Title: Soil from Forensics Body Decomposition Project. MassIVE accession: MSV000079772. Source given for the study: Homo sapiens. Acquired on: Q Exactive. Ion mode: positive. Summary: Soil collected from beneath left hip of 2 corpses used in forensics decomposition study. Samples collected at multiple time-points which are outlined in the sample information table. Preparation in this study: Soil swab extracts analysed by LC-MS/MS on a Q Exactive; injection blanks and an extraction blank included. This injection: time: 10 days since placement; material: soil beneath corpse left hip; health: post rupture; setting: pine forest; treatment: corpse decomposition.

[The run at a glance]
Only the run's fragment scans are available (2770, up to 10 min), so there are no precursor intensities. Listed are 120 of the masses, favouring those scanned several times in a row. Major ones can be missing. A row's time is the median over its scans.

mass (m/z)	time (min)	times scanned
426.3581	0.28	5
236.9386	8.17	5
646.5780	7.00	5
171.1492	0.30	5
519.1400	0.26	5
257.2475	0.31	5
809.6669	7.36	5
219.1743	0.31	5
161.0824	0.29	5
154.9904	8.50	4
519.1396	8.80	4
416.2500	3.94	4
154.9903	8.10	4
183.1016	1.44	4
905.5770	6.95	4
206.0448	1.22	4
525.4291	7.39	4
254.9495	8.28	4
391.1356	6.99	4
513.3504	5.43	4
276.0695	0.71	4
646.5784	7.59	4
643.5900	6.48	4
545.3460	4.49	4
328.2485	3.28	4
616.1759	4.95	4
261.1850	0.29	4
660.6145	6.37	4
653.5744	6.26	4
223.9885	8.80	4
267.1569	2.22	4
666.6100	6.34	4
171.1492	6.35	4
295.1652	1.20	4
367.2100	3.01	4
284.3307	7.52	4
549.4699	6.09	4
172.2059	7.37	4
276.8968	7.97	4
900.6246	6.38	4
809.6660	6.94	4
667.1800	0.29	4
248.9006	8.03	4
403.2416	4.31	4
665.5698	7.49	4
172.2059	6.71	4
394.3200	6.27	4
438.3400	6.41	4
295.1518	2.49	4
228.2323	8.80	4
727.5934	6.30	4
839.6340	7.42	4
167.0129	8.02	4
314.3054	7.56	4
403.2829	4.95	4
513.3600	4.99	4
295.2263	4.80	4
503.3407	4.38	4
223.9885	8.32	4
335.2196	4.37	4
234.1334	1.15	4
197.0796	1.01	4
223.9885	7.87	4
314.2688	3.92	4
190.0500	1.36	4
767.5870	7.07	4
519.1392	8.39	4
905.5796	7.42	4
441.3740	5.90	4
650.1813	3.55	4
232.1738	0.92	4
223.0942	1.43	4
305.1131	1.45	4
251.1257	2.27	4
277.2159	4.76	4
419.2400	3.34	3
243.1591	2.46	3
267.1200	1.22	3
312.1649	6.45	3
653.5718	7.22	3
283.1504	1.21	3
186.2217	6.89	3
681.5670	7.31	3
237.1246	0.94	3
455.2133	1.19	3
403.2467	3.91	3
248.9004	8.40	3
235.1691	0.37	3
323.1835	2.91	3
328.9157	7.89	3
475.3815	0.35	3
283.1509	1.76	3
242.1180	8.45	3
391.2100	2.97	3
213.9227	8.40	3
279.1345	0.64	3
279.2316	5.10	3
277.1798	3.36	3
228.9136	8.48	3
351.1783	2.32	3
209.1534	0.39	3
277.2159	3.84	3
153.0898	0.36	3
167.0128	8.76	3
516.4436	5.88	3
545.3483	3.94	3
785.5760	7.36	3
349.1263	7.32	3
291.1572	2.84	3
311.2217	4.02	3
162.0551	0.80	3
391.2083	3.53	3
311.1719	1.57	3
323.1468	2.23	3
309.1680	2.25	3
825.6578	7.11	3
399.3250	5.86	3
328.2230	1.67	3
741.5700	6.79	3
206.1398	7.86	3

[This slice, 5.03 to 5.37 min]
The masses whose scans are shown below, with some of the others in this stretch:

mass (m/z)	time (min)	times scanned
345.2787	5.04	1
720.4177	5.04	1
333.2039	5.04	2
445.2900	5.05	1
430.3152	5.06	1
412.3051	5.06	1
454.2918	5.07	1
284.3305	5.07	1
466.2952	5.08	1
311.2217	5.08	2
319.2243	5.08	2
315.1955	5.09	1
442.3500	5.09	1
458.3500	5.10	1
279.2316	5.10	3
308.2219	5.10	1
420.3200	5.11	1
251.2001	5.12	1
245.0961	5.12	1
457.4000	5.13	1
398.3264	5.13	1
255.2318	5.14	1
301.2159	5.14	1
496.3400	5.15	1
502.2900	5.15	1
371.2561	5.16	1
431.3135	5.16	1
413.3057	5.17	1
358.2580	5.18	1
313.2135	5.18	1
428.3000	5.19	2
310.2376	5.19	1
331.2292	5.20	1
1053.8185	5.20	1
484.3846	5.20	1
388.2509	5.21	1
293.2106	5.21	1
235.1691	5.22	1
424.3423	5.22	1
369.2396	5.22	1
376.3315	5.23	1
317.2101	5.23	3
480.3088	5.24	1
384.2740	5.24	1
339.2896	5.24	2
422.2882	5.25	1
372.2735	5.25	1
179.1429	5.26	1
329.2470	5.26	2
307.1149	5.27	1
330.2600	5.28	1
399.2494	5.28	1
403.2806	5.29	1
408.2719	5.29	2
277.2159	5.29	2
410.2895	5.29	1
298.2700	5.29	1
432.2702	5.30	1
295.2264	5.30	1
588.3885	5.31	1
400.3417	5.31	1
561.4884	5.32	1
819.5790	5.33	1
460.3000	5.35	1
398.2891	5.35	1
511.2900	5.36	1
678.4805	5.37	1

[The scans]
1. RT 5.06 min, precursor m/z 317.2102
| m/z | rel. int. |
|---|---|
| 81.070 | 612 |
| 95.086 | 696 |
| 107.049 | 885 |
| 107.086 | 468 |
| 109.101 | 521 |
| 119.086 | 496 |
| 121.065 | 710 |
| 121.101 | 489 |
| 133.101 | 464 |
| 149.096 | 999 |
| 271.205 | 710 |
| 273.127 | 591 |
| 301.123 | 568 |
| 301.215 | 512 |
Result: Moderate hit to 7-ethenyl-1,4a,7-trimethyl-6-oxo-2,3,4,8,8a,9,10,10a-octahydrophenanthrene-1-carboxylic acid, C=CC1(C)CC2CCC3C(C)(C(=O)O)CCCC3(C)C2=CC1=O; C20H28O3 as [M+H]+. The formula is firmer than the structure. The isomer C=CC1(C)CC2=C(CC1=O)C1(C)CCCC(C)(C(=O)O)C1CC2 fits about as well. Class: Lipids and lipid-like molecules > Prenol lipids.
Peak assignments:
81.070 = C6H9+
95.086 = C7H11+
107.049 = C7H7O+
107.086 = C8H11+
109.101 = C8H13+
119.086 = C9H11+
121.065 = C8H9O+
149.096 = C10H13O+
271.205 = C19H27O+ (loss of CH2O2)

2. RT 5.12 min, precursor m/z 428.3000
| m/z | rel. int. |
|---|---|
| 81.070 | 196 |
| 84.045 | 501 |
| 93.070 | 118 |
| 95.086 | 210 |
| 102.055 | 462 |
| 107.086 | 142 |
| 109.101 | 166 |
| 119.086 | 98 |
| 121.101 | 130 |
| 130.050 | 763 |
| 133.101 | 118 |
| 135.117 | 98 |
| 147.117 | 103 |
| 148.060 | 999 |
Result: Likely formula C23H41NO6 ([M+H]+, ion C23H42NO6+). Likely class: Carboxylic acids and derivatives.
Peak assignments:
81.070 = C6H9+
84.045 = C4H6NO+
93.070 = C7H9+
95.086 = C7H11+
102.055 = C4H8NO2+
107.086 = C8H11+
109.101 = C8H13+
119.086 = C9H11+
130.050 = C5H8NO3+
148.060 = C5H10NO4+

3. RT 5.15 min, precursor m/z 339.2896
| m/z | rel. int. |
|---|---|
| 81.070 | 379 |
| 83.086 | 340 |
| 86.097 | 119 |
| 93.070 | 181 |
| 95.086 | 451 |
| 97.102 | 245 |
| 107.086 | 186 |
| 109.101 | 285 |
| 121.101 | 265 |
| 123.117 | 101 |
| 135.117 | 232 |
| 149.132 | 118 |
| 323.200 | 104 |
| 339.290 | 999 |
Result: Precursor ion composition C21H39O3+; no structure assigned.
Peak assignments:
81.070 = C6H9+
83.086 = C6H11+
93.070 = C7H9+
95.086 = C7H11+
97.102 = C7H13+
107.086 = C8H11+
109.101 = C8H13+
123.117 = C9H15+
149.132 = C11H17+
339.290 = precursor

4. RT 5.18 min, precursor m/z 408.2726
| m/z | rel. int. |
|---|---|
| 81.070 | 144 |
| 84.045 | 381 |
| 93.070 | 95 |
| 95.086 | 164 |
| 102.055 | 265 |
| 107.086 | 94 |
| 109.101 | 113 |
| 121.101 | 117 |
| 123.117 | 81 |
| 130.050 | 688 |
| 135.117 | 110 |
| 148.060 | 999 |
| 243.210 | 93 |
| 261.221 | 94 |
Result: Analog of FA 22:4 amide of glutamic acid; mass difference -54.0470, -C4H6. Likely C23H37NO5, observed as [M+H]+.
Peak assignments:
81.070 = C6H9+
84.045 = C4H6NO+
93.070 = C7H9+
95.086 = C7H11+
102.055 = C4H8NO2+
107.086 = C8H11+
109.101 = C8H13+
123.117 = C9H15+
130.050 = C5H8NO3+
148.060 = C5H10NO4+
243.210 = C18H27+
261.221 = C18H29O+

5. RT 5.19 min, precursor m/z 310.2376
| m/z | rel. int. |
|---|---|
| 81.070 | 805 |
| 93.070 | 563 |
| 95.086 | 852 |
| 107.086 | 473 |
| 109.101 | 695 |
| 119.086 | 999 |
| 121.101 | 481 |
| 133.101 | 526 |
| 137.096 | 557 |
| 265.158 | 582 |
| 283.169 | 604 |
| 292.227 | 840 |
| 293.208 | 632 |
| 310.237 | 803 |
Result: Composition C18H32NO3+; not identified further. May be an in-source fragment.
Peak assignments:
81.070 = C6H9+
93.070 = C7H9+
95.086 = C7H11+
107.086 = C8H11+
109.101 = C8H13+
119.086 = C9H11+
137.096 = C9H13O+
292.227 = C18H30NO2+ (loss of H2O)
310.237 = precursor

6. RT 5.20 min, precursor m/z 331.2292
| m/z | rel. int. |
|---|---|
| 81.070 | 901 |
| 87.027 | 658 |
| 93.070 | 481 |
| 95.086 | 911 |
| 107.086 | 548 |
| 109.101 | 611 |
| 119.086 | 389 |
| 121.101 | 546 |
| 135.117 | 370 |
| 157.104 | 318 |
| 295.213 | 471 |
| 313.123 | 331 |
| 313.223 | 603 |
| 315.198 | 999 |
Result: By mass alone: 119.086 C9H11+, 109.101 C8H13+, 107.086 C8H11+, 95.086 C7H11+, 93.070 C7H9+, 81.070 C6H9+. Ranked ion formulas (unconfirmed): C18H35O3S+, score 0.21. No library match. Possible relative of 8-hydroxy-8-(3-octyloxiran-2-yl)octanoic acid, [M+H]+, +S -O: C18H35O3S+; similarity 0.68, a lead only.

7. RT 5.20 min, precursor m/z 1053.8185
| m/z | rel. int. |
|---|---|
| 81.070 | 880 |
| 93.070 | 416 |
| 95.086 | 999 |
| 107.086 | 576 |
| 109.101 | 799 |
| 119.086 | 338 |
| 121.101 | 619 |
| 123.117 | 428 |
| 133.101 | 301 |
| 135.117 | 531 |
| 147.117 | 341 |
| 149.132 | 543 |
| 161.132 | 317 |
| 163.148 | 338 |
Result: By mass alone: 163.148 C12H19+, 161.132 C12H17+, 149.132 C11H17+, 123.117 C9H15+, 119.086 C9H11+, 109.101 C8H13+, 107.086 C8H11+, 95.086 C7H11+, 93.070 C7H9+, 81.070 C6H9+. No formula scored well. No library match.

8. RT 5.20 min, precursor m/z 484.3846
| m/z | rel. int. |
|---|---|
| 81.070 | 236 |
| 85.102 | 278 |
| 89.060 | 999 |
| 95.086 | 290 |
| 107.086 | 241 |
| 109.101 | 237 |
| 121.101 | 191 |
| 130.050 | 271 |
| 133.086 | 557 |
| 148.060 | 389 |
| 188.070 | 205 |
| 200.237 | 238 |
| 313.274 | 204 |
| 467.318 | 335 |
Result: Composition C24H54NO8+; not identified further. Likely class: Organooxygen compounds. A better scan would help confirm this.
Peak assignments:
81.070 = C6H9+
85.102 = C6H13+
89.060 = C4H9O2+
95.086 = C7H11+
107.086 = C8H11+
109.101 = C8H13+
200.237 = C13H30N+

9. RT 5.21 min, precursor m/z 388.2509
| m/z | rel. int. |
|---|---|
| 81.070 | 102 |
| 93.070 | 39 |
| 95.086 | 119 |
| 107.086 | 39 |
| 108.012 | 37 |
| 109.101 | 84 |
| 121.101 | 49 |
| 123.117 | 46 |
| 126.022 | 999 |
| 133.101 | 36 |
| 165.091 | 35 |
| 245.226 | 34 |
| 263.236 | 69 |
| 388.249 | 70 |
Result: C20H37NO4S, seen as [M+H]+: FA 18:2 amide of taurine. (N-acyl amide).
Peak assignments:
81.070 = C6H9+
93.070 = C7H9+
95.086 = C7H11+
107.086 = C8H11+
108.012 = C2H6NO2S+
109.101 = C8H13+
123.117 = C9H15+
126.022 = C2H8NO3S+
245.226 = C18H29+
263.236 = C18H31O+
388.249 = precursor

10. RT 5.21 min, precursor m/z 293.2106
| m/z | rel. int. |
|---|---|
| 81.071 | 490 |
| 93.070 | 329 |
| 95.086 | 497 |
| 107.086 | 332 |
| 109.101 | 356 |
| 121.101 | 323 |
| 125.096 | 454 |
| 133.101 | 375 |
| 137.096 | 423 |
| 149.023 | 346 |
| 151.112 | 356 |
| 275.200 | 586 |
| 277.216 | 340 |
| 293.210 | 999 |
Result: Composition C18H29O3+; not identified further.
Peak assignments:
93.070 = C7H9+
95.086 = C7H11+
107.086 = C8H11+
109.101 = C8H13+
125.096 = C8H13O+
137.096 = C9H13O+
151.112 = C10H15O+
275.200 = C18H27O2+ (loss of H2O)
293.210 = precursor

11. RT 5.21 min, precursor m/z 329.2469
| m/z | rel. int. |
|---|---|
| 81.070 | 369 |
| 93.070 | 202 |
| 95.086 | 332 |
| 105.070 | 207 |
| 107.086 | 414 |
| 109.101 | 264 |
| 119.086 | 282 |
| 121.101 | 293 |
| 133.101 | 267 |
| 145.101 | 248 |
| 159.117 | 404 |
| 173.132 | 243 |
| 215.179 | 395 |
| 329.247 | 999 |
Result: Composition C22H33O2+; not identified further.
Peak assignments:
81.070 = C6H9+
93.070 = C7H9+
95.086 = C7H11+
105.070 = C8H9+
107.086 = C8H11+
109.101 = C8H13+
119.086 = C9H11+
173.132 = C13H17+
215.179 = C16H23+
329.247 = precursor

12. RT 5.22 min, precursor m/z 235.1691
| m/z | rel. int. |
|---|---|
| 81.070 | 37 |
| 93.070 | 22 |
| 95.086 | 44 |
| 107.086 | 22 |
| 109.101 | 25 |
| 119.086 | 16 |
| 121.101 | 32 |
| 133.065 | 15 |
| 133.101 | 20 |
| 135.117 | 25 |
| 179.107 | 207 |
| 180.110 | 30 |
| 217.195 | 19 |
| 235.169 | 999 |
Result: Composition C15H23O2+; not identified further.
Peak assignments:
81.070 = C6H9+
93.070 = C7H9+
95.086 = C7H11+
107.086 = C8H11+
109.101 = C8H13+
119.086 = C9H11+
133.065 = C9H9O+
179.107 = C11H15O2+ (loss of C4H8)
235.169 = precursor

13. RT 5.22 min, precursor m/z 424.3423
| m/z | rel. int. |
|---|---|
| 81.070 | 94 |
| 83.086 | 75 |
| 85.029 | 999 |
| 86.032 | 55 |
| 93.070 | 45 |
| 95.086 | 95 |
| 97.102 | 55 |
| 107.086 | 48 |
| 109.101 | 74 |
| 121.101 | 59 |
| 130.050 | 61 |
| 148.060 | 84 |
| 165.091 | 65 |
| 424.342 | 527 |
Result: Level 3: C25H45NO4 | [M+H]+ | CAR 18:2 or isomer. Class: acylcarnitine.
Peak assignments:
81.070 = C6H9+
83.086 = C6H11+
85.029 = C4H5O2+
93.070 = C7H9+
95.086 = C7H11+
97.102 = C7H13+
107.086 = C8H11+
109.101 = C8H13+
424.342 = precursor

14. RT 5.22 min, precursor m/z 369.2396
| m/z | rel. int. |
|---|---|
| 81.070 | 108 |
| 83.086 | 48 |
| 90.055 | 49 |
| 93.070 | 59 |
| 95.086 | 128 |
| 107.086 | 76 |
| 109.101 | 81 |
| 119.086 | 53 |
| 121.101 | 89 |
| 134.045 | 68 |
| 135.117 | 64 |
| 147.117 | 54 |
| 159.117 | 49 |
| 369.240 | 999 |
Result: By mass alone: 119.086 C9H11+, 109.101 C8H13+, 107.086 C8H11+, 95.086 C7H11+, 93.070 C7H9+, 90.055 C3H8NO2+, 83.086 C6H11+, 81.070 C6H9+. Ranked ion formulas (unconfirmed): C19H33N2O5+, score 0.13. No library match.

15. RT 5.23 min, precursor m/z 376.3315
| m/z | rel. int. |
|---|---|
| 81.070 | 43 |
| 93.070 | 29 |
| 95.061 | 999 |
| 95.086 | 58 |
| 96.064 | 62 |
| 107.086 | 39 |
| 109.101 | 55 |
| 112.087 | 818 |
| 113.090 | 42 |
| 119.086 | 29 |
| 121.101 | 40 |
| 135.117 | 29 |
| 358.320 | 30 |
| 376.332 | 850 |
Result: Likely formula C23H41N3O ([M+H]+, ion C23H42N3O+). Likely class: Fatty Acyls.
Peak assignments:
81.070 = C6H9+
95.061 = C5H7N2+
95.086 = C7H11+
109.101 = C8H13+
112.087 = C5H10N3+
376.332 = precursor

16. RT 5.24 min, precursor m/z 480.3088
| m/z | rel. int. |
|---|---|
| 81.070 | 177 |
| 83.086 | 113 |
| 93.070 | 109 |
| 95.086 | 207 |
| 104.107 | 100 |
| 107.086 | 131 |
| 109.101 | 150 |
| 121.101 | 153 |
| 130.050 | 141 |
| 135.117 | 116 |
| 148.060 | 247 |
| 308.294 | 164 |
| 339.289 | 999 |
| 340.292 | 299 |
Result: Fragments are those of a lysophosphatidylethanolamine. Mass fits LPE 18:1, C23H46NO7P, as [M+H]+.
Peak assignments:
81.070 = C6H9+
83.086 = C6H11+
93.070 = C7H9+
95.086 = C7H11+
107.086 = C8H11+
109.101 = C8H13+
130.050 = C5H8NO3+
148.060 = C5H10NO4+
308.294 = C20H38NO+
339.289 = C21H39O3+

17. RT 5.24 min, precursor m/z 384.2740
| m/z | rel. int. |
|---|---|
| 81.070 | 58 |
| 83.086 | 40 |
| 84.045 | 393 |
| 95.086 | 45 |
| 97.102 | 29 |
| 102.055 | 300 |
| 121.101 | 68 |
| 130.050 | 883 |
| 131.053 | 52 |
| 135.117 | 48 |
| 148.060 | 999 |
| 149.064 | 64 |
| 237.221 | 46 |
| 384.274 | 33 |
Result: [M+H]+ of FA 16:1 amide of glutamic acid, C21H37NO5; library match, given at the level the spectrum supports. Belongs to N-acyl amide.
Peak assignments:
81.070 = C6H9+
83.086 = C6H11+
84.045 = C4H6NO+
95.086 = C7H11+
97.102 = C7H13+
102.055 = C4H8NO2+
130.050 = C5H8NO3+
148.060 = C5H10NO4+
237.221 = C16H29O+
384.274 = precursor

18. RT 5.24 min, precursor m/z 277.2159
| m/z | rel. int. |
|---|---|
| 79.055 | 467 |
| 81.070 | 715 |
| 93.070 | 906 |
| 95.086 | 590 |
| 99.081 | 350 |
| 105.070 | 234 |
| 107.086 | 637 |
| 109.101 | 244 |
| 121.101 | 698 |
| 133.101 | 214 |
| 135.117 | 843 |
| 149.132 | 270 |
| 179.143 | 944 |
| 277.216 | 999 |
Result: Composition C18H29O2+; not identified further.
Peak assignments:
79.055 = C6H7+
81.070 = C6H9+
93.070 = C7H9+
95.086 = C7H11+
99.081 = C6H11O+
105.070 = C8H9+
107.086 = C8H11+
109.101 = C8H13+
149.132 = C11H17+
179.143 = C12H19O+ (loss of C6H10O)
277.216 = precursor

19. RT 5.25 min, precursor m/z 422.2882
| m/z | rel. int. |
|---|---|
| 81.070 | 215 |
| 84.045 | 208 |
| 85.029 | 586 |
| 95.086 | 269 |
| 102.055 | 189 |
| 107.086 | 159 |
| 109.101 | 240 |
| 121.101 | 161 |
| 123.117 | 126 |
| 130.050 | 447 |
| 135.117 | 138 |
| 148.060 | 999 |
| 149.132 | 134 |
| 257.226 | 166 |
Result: Level 3: related to FA 19:1 amide of glutamic acid, with -H4 (-4.0313 Da). Formula C24H39NO5, [M+H]+. Likely change: four fewer hydrogens (two more double bonds or rings). The formula is firmer than the structure.
Peak assignments:
81.070 = C6H9+
84.045 = C4H6NO+
85.029 = C4H5O2+
95.086 = C7H11+
102.055 = C4H8NO2+
107.086 = C8H11+
109.101 = C8H13+
123.117 = C9H15+
130.050 = C5H8NO3+
148.060 = C5H10NO4+
149.132 = C11H17+

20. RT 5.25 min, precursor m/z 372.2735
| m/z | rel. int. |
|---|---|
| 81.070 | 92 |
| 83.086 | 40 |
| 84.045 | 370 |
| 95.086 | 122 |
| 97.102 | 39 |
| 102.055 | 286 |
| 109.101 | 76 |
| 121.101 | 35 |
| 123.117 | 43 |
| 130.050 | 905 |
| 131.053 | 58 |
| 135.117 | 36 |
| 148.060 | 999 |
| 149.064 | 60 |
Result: Likely formula C20H37NO5 ([M+H]+, ion C20H38NO5+). Likely class: Carboxylic acids and derivatives.
Chance of each structure for C20H37NO5 [M+H]+:
2-(pentadecanoylamino)pentanedioic acid, CCCCCCCCCCCCCCC(=O)NC(CCC(=O)O)C(=O)O (in silico), p=0.10
none of these, p=0.90
Peak assignments:
81.070 = C6H9+
83.086 = C6H11+
84.045 = C4H6NO+
95.086 = C7H11+
102.055 = C4H8NO2+
109.101 = C8H13+
123.117 = C9H15+
130.050 = C5H8NO3+
148.060 = C5H10NO4+

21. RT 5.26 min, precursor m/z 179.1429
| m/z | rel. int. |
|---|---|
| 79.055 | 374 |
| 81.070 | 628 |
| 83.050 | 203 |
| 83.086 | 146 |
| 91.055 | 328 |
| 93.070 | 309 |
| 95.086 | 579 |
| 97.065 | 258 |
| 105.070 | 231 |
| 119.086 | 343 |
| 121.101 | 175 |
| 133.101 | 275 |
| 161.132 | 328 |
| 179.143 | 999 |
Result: Composition C12H19O+; not identified further.
Peak assignments:
79.055 = C6H7+
81.070 = C6H9+ (loss of C6H10O)
83.050 = C5H7O+ (loss of C7H12)
83.086 = C6H11+ (loss of C6H8O)
91.055 = C7H7+ (loss of C5H12O)
93.070 = C7H9+ (loss of C5H10O)
95.086 = C7H11+ (loss of C5H8O)
97.065 = C6H9O+ (loss of C6H10)
105.070 = C8H9+ (loss of C4H10O)
119.086 = C9H11+ (loss of C3H8O)
161.132 = C12H17+ (loss of H2O)
179.143 = precursor

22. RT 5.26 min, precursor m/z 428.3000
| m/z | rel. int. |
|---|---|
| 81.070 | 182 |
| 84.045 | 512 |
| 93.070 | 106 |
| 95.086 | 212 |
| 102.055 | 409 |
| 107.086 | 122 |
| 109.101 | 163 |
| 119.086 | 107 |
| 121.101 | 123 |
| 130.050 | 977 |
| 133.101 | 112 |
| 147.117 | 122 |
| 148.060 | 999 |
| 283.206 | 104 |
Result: Likely formula C23H41NO6 ([M+H]+, ion C23H42NO6+). Likely class: Carboxylic acids and derivatives.
Peak assignments:
81.070 = C6H9+
84.045 = C4H6NO+
93.070 = C7H9+
95.086 = C7H11+
102.055 = C4H8NO2+
107.086 = C8H11+
109.101 = C8H13+
119.086 = C9H11+
130.050 = C5H8NO3+
148.060 = C5H10NO4+
283.206 = C20H27O+

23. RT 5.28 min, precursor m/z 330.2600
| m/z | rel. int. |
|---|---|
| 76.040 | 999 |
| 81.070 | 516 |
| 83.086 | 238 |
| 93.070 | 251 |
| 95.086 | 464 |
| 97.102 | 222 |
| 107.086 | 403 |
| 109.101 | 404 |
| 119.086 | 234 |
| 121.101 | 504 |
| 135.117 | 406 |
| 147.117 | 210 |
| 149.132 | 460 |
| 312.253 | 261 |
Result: By mass alone: 119.086 C9H11+, 109.101 C8H13+, 107.086 C8H11+, 97.102 C7H13+, 95.086 C7H11+, 93.070 C7H9+, 83.086 C6H11+, 81.070 C6H9+, 76.040 C2H6NO2+. No formula scored well. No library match.

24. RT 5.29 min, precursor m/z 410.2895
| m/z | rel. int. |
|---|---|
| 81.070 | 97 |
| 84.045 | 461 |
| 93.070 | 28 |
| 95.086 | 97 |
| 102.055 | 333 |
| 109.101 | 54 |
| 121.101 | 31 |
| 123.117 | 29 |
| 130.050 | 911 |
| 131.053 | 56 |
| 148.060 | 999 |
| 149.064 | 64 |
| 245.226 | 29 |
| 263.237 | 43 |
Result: Likely formula C23H39NO5 ([M+H]+, ion C23H40NO5+). Likely class: Carboxylic acids and derivatives.
Peak assignments:
81.070 = C6H9+
84.045 = C4H6NO+
95.086 = C7H11+
102.055 = C4H8NO2+
109.101 = C8H13+
130.050 = C5H8NO3+
148.060 = C5H10NO4+
263.237 = C18H31O+

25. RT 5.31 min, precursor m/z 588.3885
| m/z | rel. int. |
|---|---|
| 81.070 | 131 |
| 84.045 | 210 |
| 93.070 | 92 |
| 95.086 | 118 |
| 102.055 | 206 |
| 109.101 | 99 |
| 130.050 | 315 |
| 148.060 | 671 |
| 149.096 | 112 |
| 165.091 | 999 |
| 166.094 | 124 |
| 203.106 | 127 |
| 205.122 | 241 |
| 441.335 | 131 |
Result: Ion formula probably C34H54NO7+.
Peak assignments:
81.070 = C6H9+
84.045 = C4H6NO+
93.070 = C7H9+
95.086 = C7H11+
102.055 = C4H8NO2+
109.101 = C8H13+
130.050 = C5H8NO3+
148.060 = C5H10NO4+
149.096 = C10H13O+
165.091 = C10H13O2+
203.106 = C13H15O2+
205.122 = C13H17O2+
441.335 = C29H45O3+

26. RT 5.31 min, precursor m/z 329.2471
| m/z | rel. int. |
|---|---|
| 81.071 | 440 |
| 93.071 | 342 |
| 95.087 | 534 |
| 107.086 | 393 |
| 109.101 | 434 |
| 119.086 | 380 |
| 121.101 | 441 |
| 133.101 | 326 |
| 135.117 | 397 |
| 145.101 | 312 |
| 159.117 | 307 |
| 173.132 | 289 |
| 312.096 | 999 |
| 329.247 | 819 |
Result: Composition C22H33O2+; not identified further.
Peak assignments:
107.086 = C8H11+
109.101 = C8H13+
119.086 = C9H11+
173.132 = C13H17+
329.247 = precursor

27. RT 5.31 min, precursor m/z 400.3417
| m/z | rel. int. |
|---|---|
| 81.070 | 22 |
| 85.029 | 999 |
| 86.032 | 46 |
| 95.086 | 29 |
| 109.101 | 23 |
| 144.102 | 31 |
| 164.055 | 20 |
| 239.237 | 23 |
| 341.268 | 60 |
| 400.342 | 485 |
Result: Composition C23H46NO4+; not identified further. Likely class: Fatty Acyls.
Peak assignments:
85.029 = C4H5O2+
341.268 = C20H37O4+ (loss of C3H9N)
400.342 = precursor

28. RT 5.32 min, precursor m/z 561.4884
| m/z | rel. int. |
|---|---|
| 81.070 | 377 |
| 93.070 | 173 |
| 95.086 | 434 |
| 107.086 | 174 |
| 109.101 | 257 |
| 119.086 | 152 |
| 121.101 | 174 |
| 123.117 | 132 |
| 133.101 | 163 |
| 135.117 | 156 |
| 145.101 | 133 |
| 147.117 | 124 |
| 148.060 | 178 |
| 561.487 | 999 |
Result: Composition C36H65O4+; not identified further. Likely class: Fatty Acyls.
Peak assignments:
81.070 = C6H9+
93.070 = C7H9+
95.086 = C7H11+
107.086 = C8H11+
109.101 = C8H13+
119.086 = C9H11+
123.117 = C9H15+
561.487 = precursor

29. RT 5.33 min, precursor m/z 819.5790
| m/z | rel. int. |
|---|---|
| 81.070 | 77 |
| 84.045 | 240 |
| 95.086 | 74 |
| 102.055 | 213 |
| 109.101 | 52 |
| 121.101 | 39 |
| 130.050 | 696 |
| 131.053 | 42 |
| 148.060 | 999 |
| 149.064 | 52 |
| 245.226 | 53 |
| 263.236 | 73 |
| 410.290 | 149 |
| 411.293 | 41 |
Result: By mass alone: 130.050 C5H8NO3+, 109.101 C8H13+, 102.055 C4H8NO2+, 95.086 C7H11+, 84.045 C4H6NO+, 81.070 C6H9+. Commonly read as 84.045 (glutamate or glutamine fragment), though other structures fit. No formula scored well. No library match.

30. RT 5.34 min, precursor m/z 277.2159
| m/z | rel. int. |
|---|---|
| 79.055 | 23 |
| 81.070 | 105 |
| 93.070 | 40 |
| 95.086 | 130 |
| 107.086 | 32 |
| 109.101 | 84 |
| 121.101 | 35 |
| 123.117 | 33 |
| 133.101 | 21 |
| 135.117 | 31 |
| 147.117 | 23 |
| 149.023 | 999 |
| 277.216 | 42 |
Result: Composition C18H29O2+; not identified further. A better scan would help confirm this. Much of the strong signal is not assigned to this ion.

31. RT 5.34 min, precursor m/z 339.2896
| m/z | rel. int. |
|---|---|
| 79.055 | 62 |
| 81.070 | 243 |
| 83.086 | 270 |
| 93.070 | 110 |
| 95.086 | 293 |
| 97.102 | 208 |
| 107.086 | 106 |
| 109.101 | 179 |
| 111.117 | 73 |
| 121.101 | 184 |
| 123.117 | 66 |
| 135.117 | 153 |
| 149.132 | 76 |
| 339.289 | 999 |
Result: Composition C21H39O3+; not identified further. Likely class: Glycerolipids.
Peak assignments:
79.055 = C6H7+
81.070 = C6H9+
83.086 = C6H11+
93.070 = C7H9+
95.086 = C7H11+
97.102 = C7H13+
107.086 = C8H11+
109.101 = C8H13+
111.117 = C8H15+
123.117 = C9H15+
149.132 = C11H17+
339.289 = precursor

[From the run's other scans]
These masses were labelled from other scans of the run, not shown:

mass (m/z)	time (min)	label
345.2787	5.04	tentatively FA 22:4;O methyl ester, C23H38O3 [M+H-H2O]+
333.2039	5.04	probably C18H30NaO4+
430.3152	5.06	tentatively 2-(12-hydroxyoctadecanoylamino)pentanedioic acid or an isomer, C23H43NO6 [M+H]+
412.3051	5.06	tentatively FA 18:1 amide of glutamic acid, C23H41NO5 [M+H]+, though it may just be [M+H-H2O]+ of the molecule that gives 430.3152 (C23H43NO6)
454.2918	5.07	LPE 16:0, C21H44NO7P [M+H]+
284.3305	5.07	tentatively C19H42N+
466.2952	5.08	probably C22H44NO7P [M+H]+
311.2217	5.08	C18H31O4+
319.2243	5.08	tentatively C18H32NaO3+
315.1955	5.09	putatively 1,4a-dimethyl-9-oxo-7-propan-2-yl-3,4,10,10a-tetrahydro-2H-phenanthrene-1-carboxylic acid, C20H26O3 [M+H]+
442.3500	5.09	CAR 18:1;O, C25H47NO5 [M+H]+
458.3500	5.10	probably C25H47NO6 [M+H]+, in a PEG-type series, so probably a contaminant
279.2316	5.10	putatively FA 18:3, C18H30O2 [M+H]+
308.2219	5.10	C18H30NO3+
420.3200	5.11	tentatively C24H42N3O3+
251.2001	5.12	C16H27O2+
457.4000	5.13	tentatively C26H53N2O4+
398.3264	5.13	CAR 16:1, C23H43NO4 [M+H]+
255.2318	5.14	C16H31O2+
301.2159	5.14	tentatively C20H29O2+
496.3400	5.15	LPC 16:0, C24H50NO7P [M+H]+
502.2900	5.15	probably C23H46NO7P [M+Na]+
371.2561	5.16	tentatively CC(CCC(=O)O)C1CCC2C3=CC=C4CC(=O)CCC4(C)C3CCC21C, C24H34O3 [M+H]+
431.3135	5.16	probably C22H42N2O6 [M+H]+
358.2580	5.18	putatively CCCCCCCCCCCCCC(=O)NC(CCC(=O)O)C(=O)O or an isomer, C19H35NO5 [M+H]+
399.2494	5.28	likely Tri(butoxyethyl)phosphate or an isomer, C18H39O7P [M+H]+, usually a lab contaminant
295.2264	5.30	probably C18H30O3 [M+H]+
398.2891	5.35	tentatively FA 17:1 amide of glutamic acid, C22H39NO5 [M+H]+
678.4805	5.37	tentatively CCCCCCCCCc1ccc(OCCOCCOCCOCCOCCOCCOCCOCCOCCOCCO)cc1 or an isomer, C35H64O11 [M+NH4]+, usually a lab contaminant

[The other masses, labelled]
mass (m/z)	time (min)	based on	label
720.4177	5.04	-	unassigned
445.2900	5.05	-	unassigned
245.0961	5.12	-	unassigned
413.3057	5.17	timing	probably [M+H-H2O]+ of the molecule that gives 431.3135 (C22H42N2O6)
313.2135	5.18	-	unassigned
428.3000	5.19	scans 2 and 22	probably C23H41NO6 [M+H]+
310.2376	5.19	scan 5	C18H32NO3+
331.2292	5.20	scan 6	unassigned
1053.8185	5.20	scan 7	unassigned
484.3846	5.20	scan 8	probably C24H54NO8+
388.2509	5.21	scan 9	putatively FA 18:2 amide of taurine, C20H37NO4S [M+H]+
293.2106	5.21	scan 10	C18H29O3+
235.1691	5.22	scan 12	C15H23O2+
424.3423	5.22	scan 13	tentatively CAR 18:2 or an isomer, C25H45NO4 [M+H]+
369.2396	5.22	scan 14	unassigned
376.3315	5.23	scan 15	probably C23H41N3O [M+H]+
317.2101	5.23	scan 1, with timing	tentatively 7-ethenyl-1,4a,7-trimethyl-6-oxo-2,3,4,8,8a,9,10,10a-octahydrophenanthrene-1-carboxylic acid or an isomer, C20H28O3 [M+H]+, though it may just be [M+Na]+ of the molecule that gives 295.2264 (C18H30O3)
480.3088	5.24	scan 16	LPE 18:1, C23H46NO7P [M+H]+
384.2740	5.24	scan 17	putatively FA 16:1 amide of glutamic acid, C21H37NO5 [M+H]+
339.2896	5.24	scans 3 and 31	C21H39O3+
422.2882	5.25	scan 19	probably C24H39NO5 [M+H]+
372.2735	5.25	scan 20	probably C20H37NO5 [M+H]+
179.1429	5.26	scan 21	C12H19O+
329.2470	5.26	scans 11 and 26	C22H33O2+
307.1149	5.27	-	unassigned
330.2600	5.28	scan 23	unassigned
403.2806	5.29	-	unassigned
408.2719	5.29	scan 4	probably C23H37NO5 [M+H]+
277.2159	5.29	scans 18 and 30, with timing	probably [M+H-H2O]+ of the molecule that gives 295.2264 (C18H30O3)
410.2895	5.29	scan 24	probably C23H39NO5 [M+H]+
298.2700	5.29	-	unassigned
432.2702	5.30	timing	probably [M+Na]+ of the molecule that gives 410.2895 (C23H39NO5)
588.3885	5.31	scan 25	tentatively C34H54NO7+
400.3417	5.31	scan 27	C23H46NO4+
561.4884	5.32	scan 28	C36H65O4+
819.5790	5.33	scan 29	unassigned
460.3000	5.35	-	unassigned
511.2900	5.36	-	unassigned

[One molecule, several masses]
- At 5.16 min, 2 masses probably come from one molecule, C22H42N2O6: 431.3135 [M+H]+ and 413.3057 [M+H-H2O]+.
- At 5.29 min, 2 masses probably come from one molecule, C23H39NO5: 410.2895 [M+H]+ and 432.2702 [M+Na]+.
- At 5.30 min, 2 masses probably come from one molecule, C18H30O3: 295.2264 [M+H]+ and 277.2159 [M+H-H2O]+.